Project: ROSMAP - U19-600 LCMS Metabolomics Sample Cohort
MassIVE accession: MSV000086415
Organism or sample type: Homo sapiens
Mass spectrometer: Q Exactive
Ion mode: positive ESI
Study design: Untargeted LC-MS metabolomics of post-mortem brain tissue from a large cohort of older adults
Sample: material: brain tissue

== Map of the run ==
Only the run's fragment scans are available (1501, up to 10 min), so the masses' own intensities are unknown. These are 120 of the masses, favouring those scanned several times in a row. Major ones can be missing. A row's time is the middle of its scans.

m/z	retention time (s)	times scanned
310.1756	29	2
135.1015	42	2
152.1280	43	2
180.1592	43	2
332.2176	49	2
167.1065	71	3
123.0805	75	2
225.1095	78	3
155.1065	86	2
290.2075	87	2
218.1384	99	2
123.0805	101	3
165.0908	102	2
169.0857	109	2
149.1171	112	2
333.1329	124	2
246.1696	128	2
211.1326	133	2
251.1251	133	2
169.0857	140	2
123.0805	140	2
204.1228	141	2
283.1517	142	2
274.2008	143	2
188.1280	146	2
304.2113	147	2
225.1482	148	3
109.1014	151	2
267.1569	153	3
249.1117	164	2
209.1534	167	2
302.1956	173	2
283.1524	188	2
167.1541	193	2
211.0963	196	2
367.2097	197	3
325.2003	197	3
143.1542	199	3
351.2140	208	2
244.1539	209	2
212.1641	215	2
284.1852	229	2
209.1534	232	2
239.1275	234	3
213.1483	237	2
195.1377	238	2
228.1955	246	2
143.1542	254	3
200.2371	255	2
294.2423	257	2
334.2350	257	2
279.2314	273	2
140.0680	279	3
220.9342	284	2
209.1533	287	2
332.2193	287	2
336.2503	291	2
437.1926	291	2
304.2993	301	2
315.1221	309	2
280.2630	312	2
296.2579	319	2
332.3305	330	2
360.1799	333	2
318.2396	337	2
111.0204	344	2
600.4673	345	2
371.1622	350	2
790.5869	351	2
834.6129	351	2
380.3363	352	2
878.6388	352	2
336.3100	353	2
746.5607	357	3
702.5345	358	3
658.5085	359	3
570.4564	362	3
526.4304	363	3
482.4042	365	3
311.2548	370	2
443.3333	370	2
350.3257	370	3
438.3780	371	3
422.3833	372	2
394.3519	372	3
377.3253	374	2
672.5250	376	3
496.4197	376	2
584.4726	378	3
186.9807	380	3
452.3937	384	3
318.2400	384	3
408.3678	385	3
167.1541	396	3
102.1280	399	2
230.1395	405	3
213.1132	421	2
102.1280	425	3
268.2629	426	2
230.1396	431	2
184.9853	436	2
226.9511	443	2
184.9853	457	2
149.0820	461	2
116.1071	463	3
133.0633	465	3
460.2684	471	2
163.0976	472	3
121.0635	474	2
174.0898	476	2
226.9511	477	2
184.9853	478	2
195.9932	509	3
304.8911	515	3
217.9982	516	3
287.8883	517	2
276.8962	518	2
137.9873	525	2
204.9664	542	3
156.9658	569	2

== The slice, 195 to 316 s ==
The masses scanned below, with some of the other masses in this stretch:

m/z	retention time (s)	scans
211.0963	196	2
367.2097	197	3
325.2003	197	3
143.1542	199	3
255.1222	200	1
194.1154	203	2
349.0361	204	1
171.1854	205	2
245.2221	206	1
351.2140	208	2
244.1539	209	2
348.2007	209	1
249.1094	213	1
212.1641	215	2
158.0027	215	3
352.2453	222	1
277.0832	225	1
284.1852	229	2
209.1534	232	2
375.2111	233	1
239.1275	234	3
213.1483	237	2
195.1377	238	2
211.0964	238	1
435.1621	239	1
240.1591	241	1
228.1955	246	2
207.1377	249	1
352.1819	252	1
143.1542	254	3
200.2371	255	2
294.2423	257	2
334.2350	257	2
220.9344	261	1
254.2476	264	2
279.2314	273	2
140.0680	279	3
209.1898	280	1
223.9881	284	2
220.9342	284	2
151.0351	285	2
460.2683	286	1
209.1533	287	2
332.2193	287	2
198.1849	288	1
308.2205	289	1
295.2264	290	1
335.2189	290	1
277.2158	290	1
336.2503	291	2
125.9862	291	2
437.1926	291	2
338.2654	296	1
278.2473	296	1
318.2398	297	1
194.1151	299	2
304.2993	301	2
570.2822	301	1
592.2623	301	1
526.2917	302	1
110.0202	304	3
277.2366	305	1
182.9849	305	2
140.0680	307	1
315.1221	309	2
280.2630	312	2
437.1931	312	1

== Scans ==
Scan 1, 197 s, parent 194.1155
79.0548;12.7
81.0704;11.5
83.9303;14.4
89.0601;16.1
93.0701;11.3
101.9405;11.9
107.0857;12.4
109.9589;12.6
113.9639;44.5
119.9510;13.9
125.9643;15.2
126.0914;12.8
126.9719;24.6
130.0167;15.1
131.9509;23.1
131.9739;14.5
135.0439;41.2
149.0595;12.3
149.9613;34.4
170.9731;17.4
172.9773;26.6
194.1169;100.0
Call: Reads as inorganic or metal-containing ion. A better scan would help confirm this. (p = 0.78)

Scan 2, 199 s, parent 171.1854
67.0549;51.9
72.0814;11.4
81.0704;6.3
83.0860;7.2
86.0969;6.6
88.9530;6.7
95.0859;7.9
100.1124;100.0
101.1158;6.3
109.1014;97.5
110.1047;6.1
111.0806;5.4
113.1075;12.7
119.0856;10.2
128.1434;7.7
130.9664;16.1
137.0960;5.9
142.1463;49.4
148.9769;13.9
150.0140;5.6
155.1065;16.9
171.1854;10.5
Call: C10H23N2+; most likely C10H22N2 as [M+H]+. No structure assigned. (p = 0.84).
Peak formulas, by exact mass: m/z 171.1854 precursor | m/z 128.1434 C8H18N+ | m/z 113.1075 C6H13N2+ | m/z 100.1124 C6H14N+ | m/z 86.0969 C5H12N+ | m/z 83.0860 C6H11+ | m/z 81.0704 C6H9+ | m/z 72.0814 C4H10N+ | m/z 67.0549 C5H7+

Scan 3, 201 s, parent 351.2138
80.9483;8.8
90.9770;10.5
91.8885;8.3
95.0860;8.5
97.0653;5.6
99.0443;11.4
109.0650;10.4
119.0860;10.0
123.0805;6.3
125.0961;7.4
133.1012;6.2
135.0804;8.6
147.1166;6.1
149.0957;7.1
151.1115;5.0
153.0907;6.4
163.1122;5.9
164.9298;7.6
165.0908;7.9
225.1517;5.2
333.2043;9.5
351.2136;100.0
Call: Ion formula probably C18H32NaO5+. This ion alone may not settle the call. (p = 0.83).
Peak formulas, by exact mass: m/z 351.2136 precursor | m/z 333.2043 C18H30NaO4+ | m/z 165.0908 C10H13O2+ | m/z 163.1122 C11H15O+ | m/z 153.0907 C9H13O2+ | m/z 151.1115 C10H15O+ | m/z 149.0957 C10H13O+ | m/z 147.1166 C11H15+ | m/z 135.0804 C9H11O+ | m/z 133.1012 C10H13+ | m/z 125.0961 C8H13O+ | m/z 123.0805 C8H11O+ | m/z 119.0860 C9H11+ | m/z 109.0650 C7H9O+ | m/z 99.0443 C5H7O2+ | m/z 97.0653 C6H9O+ | m/z 95.0860 C7H11+

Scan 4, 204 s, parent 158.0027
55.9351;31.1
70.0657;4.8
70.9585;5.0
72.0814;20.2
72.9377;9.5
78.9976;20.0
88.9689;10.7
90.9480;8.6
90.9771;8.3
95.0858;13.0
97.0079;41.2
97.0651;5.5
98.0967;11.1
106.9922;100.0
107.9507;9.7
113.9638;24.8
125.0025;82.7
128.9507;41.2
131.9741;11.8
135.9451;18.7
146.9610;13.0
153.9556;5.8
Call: Unassigned.

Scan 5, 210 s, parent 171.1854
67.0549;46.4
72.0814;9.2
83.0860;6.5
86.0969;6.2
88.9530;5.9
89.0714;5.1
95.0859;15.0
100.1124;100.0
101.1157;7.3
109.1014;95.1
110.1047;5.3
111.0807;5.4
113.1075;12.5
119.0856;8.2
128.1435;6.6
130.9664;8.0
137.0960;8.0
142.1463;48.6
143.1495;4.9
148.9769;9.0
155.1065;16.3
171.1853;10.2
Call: C10H23N2+; most likely C10H22N2 as [M+H]+. No structure assigned. (p = 0.84).
Peak formulas, by exact mass: m/z 171.1853 precursor | m/z 128.1435 C8H18N+ | m/z 113.1075 C6H13N2+ | m/z 100.1124 C6H14N+ | m/z 86.0969 C5H12N+ | m/z 83.0860 C6H11+ | m/z 72.0814 C4H10N+ | m/z 67.0549 C5H7+

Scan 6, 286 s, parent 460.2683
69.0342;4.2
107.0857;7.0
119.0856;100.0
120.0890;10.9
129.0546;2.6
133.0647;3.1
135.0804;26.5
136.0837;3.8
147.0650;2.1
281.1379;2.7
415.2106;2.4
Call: Ranked ion formulas (unconfirmed): C26H38NO6+, score 0.75. If C26H38NO6+: assigned product ions: 135.0804 C9H11O+, 119.0856 C9H11+, 107.0857 C8H11+, 69.0342 C4H5O+. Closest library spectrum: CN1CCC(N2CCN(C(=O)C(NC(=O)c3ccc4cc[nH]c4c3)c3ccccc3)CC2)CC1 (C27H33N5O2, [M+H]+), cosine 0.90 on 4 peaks; too weak to name it.

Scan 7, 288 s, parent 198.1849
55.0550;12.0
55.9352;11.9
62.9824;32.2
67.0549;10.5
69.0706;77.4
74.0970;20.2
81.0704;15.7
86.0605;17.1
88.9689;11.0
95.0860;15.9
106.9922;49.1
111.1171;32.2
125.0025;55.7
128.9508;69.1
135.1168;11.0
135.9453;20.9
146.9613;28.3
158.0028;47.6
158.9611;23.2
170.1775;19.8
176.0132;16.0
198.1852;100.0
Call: Reads as inorganic or metal-containing ion. A better scan would help confirm this. (p = 0.78)

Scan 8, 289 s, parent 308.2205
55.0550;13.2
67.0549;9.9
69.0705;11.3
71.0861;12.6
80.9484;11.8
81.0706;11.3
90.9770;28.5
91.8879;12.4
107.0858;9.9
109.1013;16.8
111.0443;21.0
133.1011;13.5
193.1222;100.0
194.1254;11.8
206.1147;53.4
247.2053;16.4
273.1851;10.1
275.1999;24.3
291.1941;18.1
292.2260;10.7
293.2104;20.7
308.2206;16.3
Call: Precursor loses NH3 to 291.1941, H2O + NH3 to 273.1851. By mass alone: 133.1011 C10H13+, 111.0443 C6H7O2+, 109.1013 C8H13+, 107.0858 C8H11+.

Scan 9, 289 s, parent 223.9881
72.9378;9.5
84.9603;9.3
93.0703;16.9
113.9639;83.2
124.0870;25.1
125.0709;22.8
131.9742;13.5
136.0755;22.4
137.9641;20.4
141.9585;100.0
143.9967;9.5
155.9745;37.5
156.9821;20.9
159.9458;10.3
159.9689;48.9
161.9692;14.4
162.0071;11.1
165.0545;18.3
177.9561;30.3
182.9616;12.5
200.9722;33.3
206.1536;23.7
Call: Reads as inorganic or metal-containing ion. (p = 0.80)

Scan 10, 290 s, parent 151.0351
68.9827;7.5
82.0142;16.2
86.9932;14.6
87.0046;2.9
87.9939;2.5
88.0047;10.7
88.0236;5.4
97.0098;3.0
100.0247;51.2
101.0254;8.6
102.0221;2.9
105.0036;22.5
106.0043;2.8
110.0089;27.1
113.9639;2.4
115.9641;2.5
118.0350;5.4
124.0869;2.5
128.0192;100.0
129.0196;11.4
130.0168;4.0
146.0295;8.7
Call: Probably not a sample metabolite as such: magnesium adduct ion, MgC5H7N2O2+. (p = 0.79)

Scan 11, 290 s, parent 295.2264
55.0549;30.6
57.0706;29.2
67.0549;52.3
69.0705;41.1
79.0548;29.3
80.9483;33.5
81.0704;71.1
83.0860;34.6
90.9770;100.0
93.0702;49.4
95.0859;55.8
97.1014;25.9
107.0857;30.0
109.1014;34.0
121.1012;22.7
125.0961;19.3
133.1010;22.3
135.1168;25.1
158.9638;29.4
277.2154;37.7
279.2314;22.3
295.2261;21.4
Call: C18H31O3+; most likely C18H30O3 as [M+H]+. No structure assigned. (p = 0.83).
Peak formulas, by exact mass: m/z 295.2261 precursor | m/z 277.2154 C18H29O2+ | m/z 135.1168 C10H15+ | m/z 133.1010 C10H13+ | m/z 125.0961 C8H13O+ | m/z 121.1012 C9H13+ | m/z 109.1014 C8H13+ | m/z 107.0857 C8H11+ | m/z 97.1014 C7H13+ | m/z 95.0859 C7H11+ | m/z 93.0702 C7H9+ | m/z 83.0860 C6H11+ | m/z 81.0704 C6H9+ | m/z 79.0548 C6H7+ | m/z 69.0705 C5H9+ | m/z 67.0549 C5H7+ | m/z 57.0706 C4H9+ | m/z 55.0549 C4H7+

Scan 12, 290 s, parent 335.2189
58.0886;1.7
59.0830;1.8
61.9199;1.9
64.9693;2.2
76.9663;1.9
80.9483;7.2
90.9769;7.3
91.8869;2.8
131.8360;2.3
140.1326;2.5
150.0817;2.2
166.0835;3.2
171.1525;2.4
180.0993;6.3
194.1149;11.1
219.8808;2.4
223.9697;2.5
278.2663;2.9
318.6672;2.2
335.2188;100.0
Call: Composition C18H32NaO4+; not identified further. A better scan would help confirm this.

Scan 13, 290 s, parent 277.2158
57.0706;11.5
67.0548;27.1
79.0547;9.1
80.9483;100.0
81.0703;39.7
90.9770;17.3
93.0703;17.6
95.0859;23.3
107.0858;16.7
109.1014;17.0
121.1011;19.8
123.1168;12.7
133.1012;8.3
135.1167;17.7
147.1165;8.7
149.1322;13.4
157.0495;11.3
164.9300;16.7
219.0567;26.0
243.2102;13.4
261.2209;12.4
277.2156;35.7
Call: Elutes with scan 11, and together they fit one molecule, C18H30O3, as [M+H]+ there and [M+H-H2O]+ here. The ion is then C18H29O2+.
Peak formulas, by exact mass: m/z 277.2156 precursor | m/z 149.1322 C11H17+ | m/z 147.1165 C11H15+ | m/z 135.1167 C10H15+ | m/z 133.1012 C10H13+ | m/z 123.1168 C9H15+ | m/z 121.1011 C9H13+ | m/z 109.1014 C8H13+ | m/z 107.0858 C8H11+ | m/z 95.0859 C7H11+ | m/z 93.0703 C7H9+ | m/z 81.0703 C6H9+ | m/z 79.0547 C6H7+ | m/z 67.0548 C5H7+ | m/z 57.0706 C4H9+

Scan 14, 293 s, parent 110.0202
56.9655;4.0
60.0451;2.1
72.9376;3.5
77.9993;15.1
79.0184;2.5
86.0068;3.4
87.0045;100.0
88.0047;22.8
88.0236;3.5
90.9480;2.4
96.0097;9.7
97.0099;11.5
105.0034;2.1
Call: Reads as inorganic or metal-containing ion. (p = 0.91)

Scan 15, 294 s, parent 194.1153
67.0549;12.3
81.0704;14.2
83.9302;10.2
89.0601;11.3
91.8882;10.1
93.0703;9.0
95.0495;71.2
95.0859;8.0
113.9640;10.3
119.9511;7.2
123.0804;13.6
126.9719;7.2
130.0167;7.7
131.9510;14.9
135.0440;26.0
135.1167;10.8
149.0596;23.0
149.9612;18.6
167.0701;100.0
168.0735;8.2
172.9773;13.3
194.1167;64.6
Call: Reads as inorganic or metal-containing ion. A better scan would help confirm this. (p = 0.78)

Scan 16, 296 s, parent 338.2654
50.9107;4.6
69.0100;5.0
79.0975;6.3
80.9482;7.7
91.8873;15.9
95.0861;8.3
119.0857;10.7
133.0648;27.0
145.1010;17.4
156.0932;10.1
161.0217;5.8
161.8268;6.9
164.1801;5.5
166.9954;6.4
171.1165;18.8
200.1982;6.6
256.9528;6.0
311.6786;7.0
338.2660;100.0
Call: Composition C18H37NNaO3+; not identified further. This ion alone may not settle the call.

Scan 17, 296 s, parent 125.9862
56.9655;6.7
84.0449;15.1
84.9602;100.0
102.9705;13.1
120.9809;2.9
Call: Probably not a sample metabolite as such: calcium adduct ion, CaC3H4NO2+. (p = 0.65)

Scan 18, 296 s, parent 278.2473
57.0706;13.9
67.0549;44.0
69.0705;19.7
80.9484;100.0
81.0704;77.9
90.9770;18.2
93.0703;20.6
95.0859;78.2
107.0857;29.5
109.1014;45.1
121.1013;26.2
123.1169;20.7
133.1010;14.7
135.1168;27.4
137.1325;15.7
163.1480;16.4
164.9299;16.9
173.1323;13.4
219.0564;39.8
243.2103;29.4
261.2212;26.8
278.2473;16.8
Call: Ion formula probably C18H32NO+. (p = 0.64).
Peak formulas, by exact mass: m/z 278.2473 precursor | m/z 261.2212 C18H29O+ | m/z 243.2103 C18H27+ | m/z 163.1480 C12H19+ | m/z 137.1325 C10H17+ | m/z 135.1168 C10H15+ | m/z 133.1010 C10H13+ | m/z 123.1169 C9H15+ | m/z 121.1013 C9H13+ | m/z 109.1014 C8H13+ | m/z 107.0857 C8H11+ | m/z 95.0859 C7H11+ | m/z 93.0703 C7H9+ | m/z 81.0704 C6H9+ | m/z 69.0705 C5H9+ | m/z 67.0549 C5H7+ | m/z 57.0706 C4H9+

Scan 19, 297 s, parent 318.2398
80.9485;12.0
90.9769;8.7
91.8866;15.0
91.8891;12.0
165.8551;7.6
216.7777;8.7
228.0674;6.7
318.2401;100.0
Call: Ion formula probably C18H33NNaO2+. This ion alone may not settle the call.

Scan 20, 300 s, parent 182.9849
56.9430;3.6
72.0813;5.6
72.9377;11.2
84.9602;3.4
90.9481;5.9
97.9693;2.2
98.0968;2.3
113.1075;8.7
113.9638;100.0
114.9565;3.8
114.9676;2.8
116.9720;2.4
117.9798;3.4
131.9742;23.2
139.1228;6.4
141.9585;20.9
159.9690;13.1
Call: Reads as inorganic or metal-containing ion. (p = 0.80)

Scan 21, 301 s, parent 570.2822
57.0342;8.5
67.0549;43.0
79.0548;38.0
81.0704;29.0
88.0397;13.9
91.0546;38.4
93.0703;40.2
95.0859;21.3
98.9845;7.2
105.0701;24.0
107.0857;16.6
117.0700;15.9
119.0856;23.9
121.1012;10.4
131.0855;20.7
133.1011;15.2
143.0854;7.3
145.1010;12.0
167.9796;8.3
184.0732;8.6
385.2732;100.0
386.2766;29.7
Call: Likely the lipid LPS 22:6 (C28H44NO9P, [M+H]+). (p = 0.88).
Peak formulas, by exact mass: m/z 385.2732 C25H37O3+ | m/z 184.0732 C5H15NO4P+ | m/z 145.1010 C11H13+ | m/z 143.0854 C11H11+ | m/z 133.1011 C10H13+ | m/z 131.0855 C10H11+ | m/z 121.1012 C9H13+ | m/z 119.0856 C9H11+ | m/z 117.0700 C9H9+ | m/z 107.0857 C8H11+ | m/z 105.0701 C8H9+ | m/z 98.9845 H4O4P+ | m/z 95.0859 C7H11+ | m/z 93.0703 C7H9+ | m/z 91.0546 C7H7+ | m/z 88.0397 C3H6NO2+ | m/z 81.0704 C6H9+ | m/z 79.0548 C6H7+ | m/z 67.0549 C5H7+ | m/z 57.0342 C3H5O+

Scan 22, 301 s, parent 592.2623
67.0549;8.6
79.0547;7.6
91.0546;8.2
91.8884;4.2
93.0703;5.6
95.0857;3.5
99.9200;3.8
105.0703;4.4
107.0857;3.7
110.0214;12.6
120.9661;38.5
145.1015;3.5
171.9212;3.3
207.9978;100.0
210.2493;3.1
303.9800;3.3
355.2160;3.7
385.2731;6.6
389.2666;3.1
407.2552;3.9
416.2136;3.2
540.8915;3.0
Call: Appears at about the same time as scan 21, and the two masses fit one molecule, C28H44NO9P, as [M+H]+ there and [M+Na]+ here. A weak lead: LPS 22:6, C28H44NO9P, [M+Na]+. (p = 0.51).
Peak formulas, by exact mass: m/z 385.2731 C25H37O3+ | m/z 207.9978 C3H8NNaO6P+ | m/z 110.0214 C3H5NNaO2+ | m/z 105.0703 C8H9+ | m/z 93.0703 C7H9+ | m/z 91.0546 C7H7+ | m/z 79.0547 C6H7+ | m/z 67.0549 C5H7+

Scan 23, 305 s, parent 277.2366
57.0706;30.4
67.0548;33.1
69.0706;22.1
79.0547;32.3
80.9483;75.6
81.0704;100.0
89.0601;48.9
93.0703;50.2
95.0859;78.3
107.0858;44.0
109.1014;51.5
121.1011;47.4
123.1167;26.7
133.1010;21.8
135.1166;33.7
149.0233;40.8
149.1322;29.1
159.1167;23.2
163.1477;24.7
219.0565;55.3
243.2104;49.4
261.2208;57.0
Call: C15H33O4+; most likely C15H32O4 as [M+H]+. No structure assigned. (p = 0.84).
Peak formulas, by exact mass: m/z 163.1477 C12H19+ | m/z 149.1322 C11H17+ | m/z 135.1166 C10H15+ | m/z 133.1010 C10H13+ | m/z 123.1167 C9H15+ | m/z 121.1011 C9H13+ | m/z 109.1014 C8H13+ | m/z 107.0858 C8H11+ | m/z 95.0859 C7H11+ | m/z 93.0703 C7H9+ | m/z 81.0704 C6H9+ | m/z 79.0547 C6H7+ | m/z 69.0706 C5H9+ | m/z 67.0548 C5H7+ | m/z 57.0706 C4H9+

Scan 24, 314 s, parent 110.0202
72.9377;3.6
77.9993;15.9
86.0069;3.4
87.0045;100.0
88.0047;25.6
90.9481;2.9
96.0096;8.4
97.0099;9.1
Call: Reads as inorganic or metal-containing ion. A better scan would help confirm this. (p = 0.89)

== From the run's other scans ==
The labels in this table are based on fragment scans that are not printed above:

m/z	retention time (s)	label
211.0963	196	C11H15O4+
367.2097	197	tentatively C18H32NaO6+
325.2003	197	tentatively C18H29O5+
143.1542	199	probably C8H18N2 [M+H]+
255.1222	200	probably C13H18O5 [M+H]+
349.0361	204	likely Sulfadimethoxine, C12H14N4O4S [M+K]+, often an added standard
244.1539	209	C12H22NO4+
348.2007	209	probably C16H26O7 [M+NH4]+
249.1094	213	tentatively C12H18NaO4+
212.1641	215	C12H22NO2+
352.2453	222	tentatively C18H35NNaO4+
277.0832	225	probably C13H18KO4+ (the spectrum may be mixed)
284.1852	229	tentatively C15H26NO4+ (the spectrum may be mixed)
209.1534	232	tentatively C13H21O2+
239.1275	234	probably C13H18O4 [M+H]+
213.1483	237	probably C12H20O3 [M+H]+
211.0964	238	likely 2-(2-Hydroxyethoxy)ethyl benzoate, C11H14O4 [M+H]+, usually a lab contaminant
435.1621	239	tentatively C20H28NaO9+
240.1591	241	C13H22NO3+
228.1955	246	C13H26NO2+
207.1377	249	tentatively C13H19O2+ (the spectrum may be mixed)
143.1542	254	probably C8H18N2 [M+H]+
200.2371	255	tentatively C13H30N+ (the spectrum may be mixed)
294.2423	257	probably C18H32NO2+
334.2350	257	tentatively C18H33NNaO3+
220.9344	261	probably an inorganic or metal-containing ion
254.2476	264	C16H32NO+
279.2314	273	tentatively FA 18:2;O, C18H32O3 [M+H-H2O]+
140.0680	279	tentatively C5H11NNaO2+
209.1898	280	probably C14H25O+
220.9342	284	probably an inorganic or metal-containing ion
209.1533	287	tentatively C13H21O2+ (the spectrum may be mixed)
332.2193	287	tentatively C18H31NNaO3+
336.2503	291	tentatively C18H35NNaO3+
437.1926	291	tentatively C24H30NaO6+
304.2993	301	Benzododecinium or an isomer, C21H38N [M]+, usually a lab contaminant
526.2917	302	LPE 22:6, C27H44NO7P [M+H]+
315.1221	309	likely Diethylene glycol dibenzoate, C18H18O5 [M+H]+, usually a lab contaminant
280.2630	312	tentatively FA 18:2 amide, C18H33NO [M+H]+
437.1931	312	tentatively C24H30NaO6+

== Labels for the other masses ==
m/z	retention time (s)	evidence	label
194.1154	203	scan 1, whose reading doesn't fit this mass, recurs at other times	no label (perhaps background, or a peak's tail)
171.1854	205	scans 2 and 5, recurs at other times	probably C10H22N2 [M+H]+ (perhaps background, or a peak's tail)
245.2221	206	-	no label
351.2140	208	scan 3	tentatively C18H32NaO5+
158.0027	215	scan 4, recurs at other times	no label (perhaps background, or a peak's tail)
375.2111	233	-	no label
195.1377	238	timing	probably [M+H-H2O]+ of the molecule that gives 213.1483 (C12H20O3)
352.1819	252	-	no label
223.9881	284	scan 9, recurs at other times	probably an inorganic or metal-containing ion (perhaps background, or a peak's tail)
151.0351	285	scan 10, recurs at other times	probably a magnesium adduct ion (perhaps background, or a peak's tail)
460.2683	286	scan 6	no label
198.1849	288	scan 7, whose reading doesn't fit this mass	no label
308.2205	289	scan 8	no label
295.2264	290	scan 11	probably C18H30O3 [M+H]+
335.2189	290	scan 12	probably C18H32NaO4+
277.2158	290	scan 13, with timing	probably [M+H-H2O]+ of the molecule that gives 295.2264 (C18H30O3)
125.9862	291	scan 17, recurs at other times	probably a calcium adduct ion (perhaps background, or a peak's tail)
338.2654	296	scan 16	probably C18H37NNaO3+
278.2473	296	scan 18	tentatively C18H32NO+
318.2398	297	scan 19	tentatively C18H33NNaO2+
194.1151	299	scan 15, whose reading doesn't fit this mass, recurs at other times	no label (perhaps background, or a peak's tail)
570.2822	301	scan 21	likely LPS 22:6, C28H44NO9P [M+H]+
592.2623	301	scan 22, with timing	probably [M+Na]+ of the molecule that gives 570.2822 (likely LPS 22:6)
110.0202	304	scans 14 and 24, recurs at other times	probably an inorganic or metal-containing ion (perhaps background, or a peak's tail)
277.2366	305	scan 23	probably C15H32O4 [M+H]+
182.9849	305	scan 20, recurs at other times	probably an inorganic or metal-containing ion (perhaps background, or a peak's tail)
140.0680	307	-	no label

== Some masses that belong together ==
- At 237 s, 2 masses probably come from one molecule, C12H20O3: 213.1483 [M+H]+ and 195.1377 [M+H-H2O]+.
- At 290 s, 2 masses probably come from one molecule, C18H30O3: 295.2264 [M+H]+ and 277.2158 [M+H-H2O]+.
- At 301 s, 2 masses probably come from one molecule, likely LPS 22:6 (C28H44NO9P): 570.2822 [M+H]+ and 592.2623 [M+Na]+.